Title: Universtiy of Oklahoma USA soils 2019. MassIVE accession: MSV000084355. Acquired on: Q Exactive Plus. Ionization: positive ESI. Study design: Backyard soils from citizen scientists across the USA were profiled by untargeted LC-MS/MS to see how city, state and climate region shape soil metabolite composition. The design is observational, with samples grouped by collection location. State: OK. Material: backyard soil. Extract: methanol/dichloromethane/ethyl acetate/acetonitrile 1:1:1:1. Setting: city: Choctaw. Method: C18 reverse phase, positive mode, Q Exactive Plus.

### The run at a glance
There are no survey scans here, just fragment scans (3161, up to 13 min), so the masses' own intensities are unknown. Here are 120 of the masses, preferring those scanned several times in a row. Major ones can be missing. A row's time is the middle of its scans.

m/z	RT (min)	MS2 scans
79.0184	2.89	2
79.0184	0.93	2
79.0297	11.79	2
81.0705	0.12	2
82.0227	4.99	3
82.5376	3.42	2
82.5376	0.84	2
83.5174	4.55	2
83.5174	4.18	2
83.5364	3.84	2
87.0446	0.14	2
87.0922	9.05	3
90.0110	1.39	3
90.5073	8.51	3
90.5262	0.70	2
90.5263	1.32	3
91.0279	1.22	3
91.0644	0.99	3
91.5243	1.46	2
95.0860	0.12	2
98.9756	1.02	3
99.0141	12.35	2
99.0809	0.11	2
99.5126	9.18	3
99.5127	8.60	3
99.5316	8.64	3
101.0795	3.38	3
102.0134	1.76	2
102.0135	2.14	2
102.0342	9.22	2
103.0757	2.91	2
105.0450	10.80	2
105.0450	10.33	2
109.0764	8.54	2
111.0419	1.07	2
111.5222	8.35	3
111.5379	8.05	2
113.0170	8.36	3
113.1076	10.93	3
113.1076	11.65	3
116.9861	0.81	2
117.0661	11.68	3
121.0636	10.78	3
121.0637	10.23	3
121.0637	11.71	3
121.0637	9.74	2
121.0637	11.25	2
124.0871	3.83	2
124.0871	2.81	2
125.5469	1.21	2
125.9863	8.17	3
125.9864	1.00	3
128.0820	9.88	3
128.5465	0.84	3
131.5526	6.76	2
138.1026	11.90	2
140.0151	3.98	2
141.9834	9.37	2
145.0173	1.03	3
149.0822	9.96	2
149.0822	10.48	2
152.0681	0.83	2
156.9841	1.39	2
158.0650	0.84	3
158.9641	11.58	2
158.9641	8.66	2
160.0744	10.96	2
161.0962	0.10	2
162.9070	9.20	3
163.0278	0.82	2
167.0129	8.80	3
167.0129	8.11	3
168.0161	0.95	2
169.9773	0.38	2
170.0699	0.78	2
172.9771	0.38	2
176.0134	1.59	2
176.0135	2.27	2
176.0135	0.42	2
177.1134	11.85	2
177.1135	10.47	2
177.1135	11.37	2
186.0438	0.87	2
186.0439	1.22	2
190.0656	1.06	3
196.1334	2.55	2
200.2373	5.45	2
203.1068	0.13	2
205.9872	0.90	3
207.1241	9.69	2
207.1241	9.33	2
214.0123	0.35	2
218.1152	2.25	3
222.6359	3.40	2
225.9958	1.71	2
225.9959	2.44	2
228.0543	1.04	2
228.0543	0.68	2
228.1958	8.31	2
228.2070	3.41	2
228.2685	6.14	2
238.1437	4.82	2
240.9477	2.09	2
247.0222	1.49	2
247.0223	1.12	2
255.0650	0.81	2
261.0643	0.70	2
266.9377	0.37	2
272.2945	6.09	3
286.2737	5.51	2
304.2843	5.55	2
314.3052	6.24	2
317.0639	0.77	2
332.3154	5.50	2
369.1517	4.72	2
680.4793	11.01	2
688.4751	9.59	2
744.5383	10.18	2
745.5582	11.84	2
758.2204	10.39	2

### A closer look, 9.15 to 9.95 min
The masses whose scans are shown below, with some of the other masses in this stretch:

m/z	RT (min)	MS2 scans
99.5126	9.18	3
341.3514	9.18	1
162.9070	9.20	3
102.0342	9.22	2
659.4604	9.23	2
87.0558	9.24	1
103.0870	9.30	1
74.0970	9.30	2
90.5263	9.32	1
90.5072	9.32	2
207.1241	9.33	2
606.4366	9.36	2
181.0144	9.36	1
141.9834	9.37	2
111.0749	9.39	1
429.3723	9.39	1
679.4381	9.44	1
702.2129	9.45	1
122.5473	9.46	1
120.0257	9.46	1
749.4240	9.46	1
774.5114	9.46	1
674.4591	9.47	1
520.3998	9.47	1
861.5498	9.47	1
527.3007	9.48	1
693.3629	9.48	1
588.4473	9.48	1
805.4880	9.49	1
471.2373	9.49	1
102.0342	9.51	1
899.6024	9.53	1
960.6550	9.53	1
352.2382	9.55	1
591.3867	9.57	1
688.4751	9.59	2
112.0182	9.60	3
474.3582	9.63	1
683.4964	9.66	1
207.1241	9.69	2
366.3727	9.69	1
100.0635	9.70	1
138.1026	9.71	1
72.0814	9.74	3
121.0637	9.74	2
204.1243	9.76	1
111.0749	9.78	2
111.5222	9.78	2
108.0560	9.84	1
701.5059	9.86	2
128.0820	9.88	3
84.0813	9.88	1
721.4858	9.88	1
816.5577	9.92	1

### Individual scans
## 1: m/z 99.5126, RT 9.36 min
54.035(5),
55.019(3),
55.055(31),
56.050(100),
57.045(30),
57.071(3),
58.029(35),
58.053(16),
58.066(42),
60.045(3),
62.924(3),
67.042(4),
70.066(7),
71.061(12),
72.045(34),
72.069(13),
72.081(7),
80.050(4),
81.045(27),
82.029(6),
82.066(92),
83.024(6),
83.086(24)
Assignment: No confident formula. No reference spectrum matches.

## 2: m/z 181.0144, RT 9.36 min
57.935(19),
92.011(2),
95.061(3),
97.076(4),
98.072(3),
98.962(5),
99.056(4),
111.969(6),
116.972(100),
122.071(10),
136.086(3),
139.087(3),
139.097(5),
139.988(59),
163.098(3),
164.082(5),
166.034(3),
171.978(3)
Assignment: Reads as inorganic or metal-containing ion. (p = 0.80)

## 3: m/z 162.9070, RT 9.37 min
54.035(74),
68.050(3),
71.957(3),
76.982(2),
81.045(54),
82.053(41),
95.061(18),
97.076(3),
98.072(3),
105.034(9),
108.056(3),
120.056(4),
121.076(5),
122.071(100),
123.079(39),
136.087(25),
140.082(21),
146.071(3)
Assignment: No confident formula. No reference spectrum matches.

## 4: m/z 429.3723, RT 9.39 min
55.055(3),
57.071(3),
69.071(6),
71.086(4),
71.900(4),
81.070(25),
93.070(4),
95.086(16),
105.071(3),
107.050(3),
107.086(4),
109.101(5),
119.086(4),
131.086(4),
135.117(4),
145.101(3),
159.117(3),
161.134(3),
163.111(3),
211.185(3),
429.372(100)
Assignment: Tentative composition C29H49O2+. (p = 0.89).
Peak formulas, by exact mass: 55.055: C4H7+ | 57.071: C4H9+ | 69.071: C5H9+ | 71.086: C5H11+ | 81.070: C6H9+ | 93.070: C7H9+ | 95.086: C7H11+ | 105.071: C8H9+ | 107.050: C7H7O+ | 107.086: C8H11+ | 109.101: C8H13+ | 119.086: C9H11+ | 131.086: C10H11+ | 135.117: C10H15+ | 145.101: C11H13+ | 159.117: C12H15+ | 163.111: C11H15O+ | 429.372: C29H49O2+ precursor
Possible structures for C29H48O2 [M+H]+ (probability): CCC(CCC(C)C1CCC2C3C(=O)C=C4CC(O)CCC4(C)C3CCC12C)C(C)C 27% | Saringosterol, C=CC(O)(CCC(C)C1CCC2C3CC=C4CC(O)CCC4(C)C3CCC12C)C(C)C 7% | Stigmastane-3,6-dione, CCC(CCC(C)C1CCC2C3CC(=O)C4CC(=O)CCC4(C)C3CCC12C)C(C)C 4% | 14-methyloctacosa-4,24-dien-1,27-diyne-3,26-diol, C#CC(O)C=CCCCCCCCCCC(C)CCCCCCCCC=CC(O)C#C 3% | none of these 59%

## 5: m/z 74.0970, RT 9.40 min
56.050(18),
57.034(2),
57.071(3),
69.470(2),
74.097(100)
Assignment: Tentative composition C4H12N+.

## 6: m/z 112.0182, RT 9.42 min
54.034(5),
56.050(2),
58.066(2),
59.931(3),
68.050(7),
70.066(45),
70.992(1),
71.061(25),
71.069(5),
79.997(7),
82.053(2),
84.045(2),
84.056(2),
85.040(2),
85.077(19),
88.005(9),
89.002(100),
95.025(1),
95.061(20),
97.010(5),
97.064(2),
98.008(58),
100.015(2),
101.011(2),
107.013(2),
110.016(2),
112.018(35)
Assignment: No confident formula. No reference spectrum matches.

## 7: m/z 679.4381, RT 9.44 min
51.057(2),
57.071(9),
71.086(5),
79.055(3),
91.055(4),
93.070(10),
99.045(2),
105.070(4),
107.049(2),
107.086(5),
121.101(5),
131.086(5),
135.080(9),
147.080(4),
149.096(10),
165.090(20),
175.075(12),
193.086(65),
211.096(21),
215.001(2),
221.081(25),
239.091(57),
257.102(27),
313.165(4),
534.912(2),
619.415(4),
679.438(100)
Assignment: Low-mass fragments fit 131.086 C10H11+, 121.101 C9H13+, 107.086 C8H11+, 105.070 C8H9+, 93.070 C7H9+, 91.055 C7H7+, 71.086 C5H11+, 57.071 C4H9+. Formula candidates: C36H64NaO10+, score 0.13. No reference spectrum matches.

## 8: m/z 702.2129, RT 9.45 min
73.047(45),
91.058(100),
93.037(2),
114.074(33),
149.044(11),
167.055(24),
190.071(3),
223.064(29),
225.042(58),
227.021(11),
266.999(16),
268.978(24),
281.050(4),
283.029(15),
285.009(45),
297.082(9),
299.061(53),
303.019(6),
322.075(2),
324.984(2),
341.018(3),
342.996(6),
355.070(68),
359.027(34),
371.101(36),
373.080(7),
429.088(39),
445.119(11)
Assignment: Reads as siloxane background ion. (p = 0.95)

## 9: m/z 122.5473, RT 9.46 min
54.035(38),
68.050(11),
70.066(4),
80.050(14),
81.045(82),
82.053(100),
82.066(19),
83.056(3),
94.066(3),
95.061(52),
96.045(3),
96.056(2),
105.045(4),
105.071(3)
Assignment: No confident formula. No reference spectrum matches.

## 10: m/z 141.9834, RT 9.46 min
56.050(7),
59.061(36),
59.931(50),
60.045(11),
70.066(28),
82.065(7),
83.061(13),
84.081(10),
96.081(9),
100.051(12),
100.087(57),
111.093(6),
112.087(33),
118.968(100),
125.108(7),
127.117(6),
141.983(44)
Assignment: No confident formula. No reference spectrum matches.

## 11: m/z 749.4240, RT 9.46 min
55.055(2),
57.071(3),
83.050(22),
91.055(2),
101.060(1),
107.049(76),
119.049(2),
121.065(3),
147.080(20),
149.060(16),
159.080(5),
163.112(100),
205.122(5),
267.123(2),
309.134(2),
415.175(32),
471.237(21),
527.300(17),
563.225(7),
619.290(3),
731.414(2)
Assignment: Formula candidates: C44H61O10+, score 0.50; C39H61N2O12+, score 0.15. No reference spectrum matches.

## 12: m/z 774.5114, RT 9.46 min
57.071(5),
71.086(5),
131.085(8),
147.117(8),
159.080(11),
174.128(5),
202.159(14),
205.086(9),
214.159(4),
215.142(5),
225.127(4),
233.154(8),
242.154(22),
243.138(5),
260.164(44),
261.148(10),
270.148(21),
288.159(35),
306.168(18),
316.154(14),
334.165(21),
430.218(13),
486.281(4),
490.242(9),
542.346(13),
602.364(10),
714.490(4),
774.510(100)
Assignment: Precursor loses C2H4O2 to 714.490. Low-mass fragments fit 174.128 C12H16N+, 147.117 C11H15+, 71.086 C5H11+, 57.071 C4H9+. No confident formula. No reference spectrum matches.

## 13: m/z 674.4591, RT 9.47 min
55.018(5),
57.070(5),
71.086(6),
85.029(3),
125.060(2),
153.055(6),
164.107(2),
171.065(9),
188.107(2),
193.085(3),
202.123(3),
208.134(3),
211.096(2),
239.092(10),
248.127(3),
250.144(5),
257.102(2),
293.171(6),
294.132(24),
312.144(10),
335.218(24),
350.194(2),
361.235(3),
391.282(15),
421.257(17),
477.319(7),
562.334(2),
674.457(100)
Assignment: Low-mass fragments fit 85.029 C4H5O2+, 71.086 C5H11+, 57.070 C4H9+, 55.018 C3H3O+. Formula candidates: C37H65NNaO8+, score 0.10. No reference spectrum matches.

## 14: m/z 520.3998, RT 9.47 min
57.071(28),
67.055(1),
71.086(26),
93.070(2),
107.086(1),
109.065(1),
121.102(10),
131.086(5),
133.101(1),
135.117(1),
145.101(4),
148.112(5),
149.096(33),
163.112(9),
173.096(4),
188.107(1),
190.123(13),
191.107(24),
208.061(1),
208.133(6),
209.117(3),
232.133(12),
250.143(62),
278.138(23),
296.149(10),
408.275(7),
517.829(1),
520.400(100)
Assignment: Tentative composition C31H54NO5+. (p = 0.53).
Peak formulas, by exact mass: 57.071: C4H9+ | 71.086: C5H11+ | 121.102: C9H13+ | 131.086: C10H11+ | 145.101: C11H13+ | 148.112: C10H14N+ | 149.096: C10H13O+ | 163.112: C11H15O+ | 173.096: C12H13O+ | 190.123: C12H16NO+ | 191.107: C12H15O2+ | 208.133: C12H18NO2+ | 209.117: C12H17O3+ | 232.133: C14H18NO2+ | 250.143: C14H20NO3+ | 278.138: C15H20NO4+ | 296.149: C15H22NO5+ | 408.275: C23H38NO5+ | 520.400: C31H54NO5+ precursor

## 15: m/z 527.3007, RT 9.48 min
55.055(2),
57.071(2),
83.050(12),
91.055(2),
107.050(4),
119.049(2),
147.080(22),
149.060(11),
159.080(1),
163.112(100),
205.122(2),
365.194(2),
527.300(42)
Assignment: Formula candidates: C31H43O7+, score 0.48. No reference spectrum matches.

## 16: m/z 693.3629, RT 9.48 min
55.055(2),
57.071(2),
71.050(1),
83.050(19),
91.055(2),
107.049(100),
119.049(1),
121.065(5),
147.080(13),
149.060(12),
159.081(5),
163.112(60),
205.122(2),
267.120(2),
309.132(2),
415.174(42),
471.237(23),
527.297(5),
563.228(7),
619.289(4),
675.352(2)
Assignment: Formula candidates: C40H53O10+, score 0.72. The first would be C40H52O10 as [M+H]+. Under C40H53O10+: fragment formulas: 619.289 C36H43O9+, 563.228 C32H35O9+, 527.297 C38H39O2+, 471.237 C27H35O7+, 415.174 C23H27O7+, 163.112 C11H15O+, 159.081 C11H11O+, 149.060 C9H9O2+, 147.080 C10H11O+, 121.065 C8H9O+, 107.049 C7H7O+, 83.050 C5H7O+. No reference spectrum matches.

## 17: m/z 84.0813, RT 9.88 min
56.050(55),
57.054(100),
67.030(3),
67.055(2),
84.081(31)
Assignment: Likely formula C5H9N ([M+H]+, ion C5H10N+).

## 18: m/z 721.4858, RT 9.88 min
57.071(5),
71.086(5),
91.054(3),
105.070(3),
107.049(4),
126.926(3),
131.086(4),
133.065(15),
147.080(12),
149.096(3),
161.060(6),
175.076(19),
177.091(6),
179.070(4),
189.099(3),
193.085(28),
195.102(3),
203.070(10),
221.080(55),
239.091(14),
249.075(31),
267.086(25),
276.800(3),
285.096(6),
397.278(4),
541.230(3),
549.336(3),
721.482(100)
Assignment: Low-mass fragments fit 131.086 C10H11+, 105.070 C8H9+, 71.086 C5H11+, 57.071 C4H9+. Formula candidates: C41H69O10+, score 0.12. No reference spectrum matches.

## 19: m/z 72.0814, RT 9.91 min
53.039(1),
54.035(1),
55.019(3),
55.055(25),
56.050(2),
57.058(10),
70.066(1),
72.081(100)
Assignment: Likely formula C4H9N ([M+H]+, ion C4H10N+). (p = 0.90).
Peak formulas, by exact mass: 55.055: C4H7+ loss of NH3 | 56.050: C3H6N+ loss of CH4 | 72.081: C4H10N+ precursor
Possible structures (probability): Pyrrolidine, C1CCNC1 as [M+H]+ 24% | 1-amino-2-methylpropan-2-ol, CC(C)(O)CN as [M+H-H2O]+ 5% | none of these 71%

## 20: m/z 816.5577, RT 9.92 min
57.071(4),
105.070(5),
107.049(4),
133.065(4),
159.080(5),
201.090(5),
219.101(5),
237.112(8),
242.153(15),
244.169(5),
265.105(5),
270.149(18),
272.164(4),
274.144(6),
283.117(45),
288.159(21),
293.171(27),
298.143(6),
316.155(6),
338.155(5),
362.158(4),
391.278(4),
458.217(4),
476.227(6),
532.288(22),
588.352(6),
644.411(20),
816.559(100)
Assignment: Low-mass fragments fit 105.070 C8H9+, 57.071 C4H9+. No confident formula. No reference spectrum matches.

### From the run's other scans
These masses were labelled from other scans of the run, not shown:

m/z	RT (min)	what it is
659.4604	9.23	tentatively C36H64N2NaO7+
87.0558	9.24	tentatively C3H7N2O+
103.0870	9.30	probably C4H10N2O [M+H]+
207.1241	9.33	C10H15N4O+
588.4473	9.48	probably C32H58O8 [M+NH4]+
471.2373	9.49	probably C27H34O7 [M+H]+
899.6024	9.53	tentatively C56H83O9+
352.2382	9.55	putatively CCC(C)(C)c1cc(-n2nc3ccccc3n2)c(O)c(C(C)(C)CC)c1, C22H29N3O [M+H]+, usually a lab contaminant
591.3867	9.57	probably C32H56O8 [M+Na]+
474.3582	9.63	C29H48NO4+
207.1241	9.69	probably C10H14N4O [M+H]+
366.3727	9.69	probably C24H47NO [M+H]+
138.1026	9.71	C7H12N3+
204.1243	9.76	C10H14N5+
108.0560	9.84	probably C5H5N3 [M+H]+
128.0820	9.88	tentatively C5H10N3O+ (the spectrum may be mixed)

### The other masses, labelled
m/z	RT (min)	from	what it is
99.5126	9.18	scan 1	not assigned
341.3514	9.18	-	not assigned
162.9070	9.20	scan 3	not assigned
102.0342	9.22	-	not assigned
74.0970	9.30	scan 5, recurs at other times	tentatively C4H12N+ (perhaps background, or a peak's tail)
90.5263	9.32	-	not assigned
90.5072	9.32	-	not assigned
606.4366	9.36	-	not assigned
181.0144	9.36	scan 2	probably an inorganic or metal-containing ion
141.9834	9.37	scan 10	not assigned
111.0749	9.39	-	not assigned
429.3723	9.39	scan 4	tentatively C29H49O2+
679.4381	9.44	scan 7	not assigned
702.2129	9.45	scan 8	probably a siloxane background ion
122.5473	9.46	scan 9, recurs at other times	not assigned (perhaps background, or a peak's tail)
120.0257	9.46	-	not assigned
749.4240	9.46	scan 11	not assigned
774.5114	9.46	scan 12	not assigned
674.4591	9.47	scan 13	not assigned
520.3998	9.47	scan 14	tentatively C31H54NO5+
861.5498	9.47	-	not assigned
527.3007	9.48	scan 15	not assigned
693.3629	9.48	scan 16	not assigned
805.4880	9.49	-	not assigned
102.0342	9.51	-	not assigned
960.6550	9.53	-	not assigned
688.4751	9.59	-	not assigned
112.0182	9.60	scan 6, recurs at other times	not assigned (perhaps background, or a peak's tail)
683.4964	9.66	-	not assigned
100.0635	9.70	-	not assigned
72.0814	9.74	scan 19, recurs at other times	probably C4H9N [M+H]+ (perhaps background, or a peak's tail)
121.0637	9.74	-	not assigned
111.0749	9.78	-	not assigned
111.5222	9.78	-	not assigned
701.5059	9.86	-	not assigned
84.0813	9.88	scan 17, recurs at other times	probably C5H9N [M+H]+ (perhaps background, or a peak's tail)
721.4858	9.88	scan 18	not assigned
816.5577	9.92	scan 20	not assigned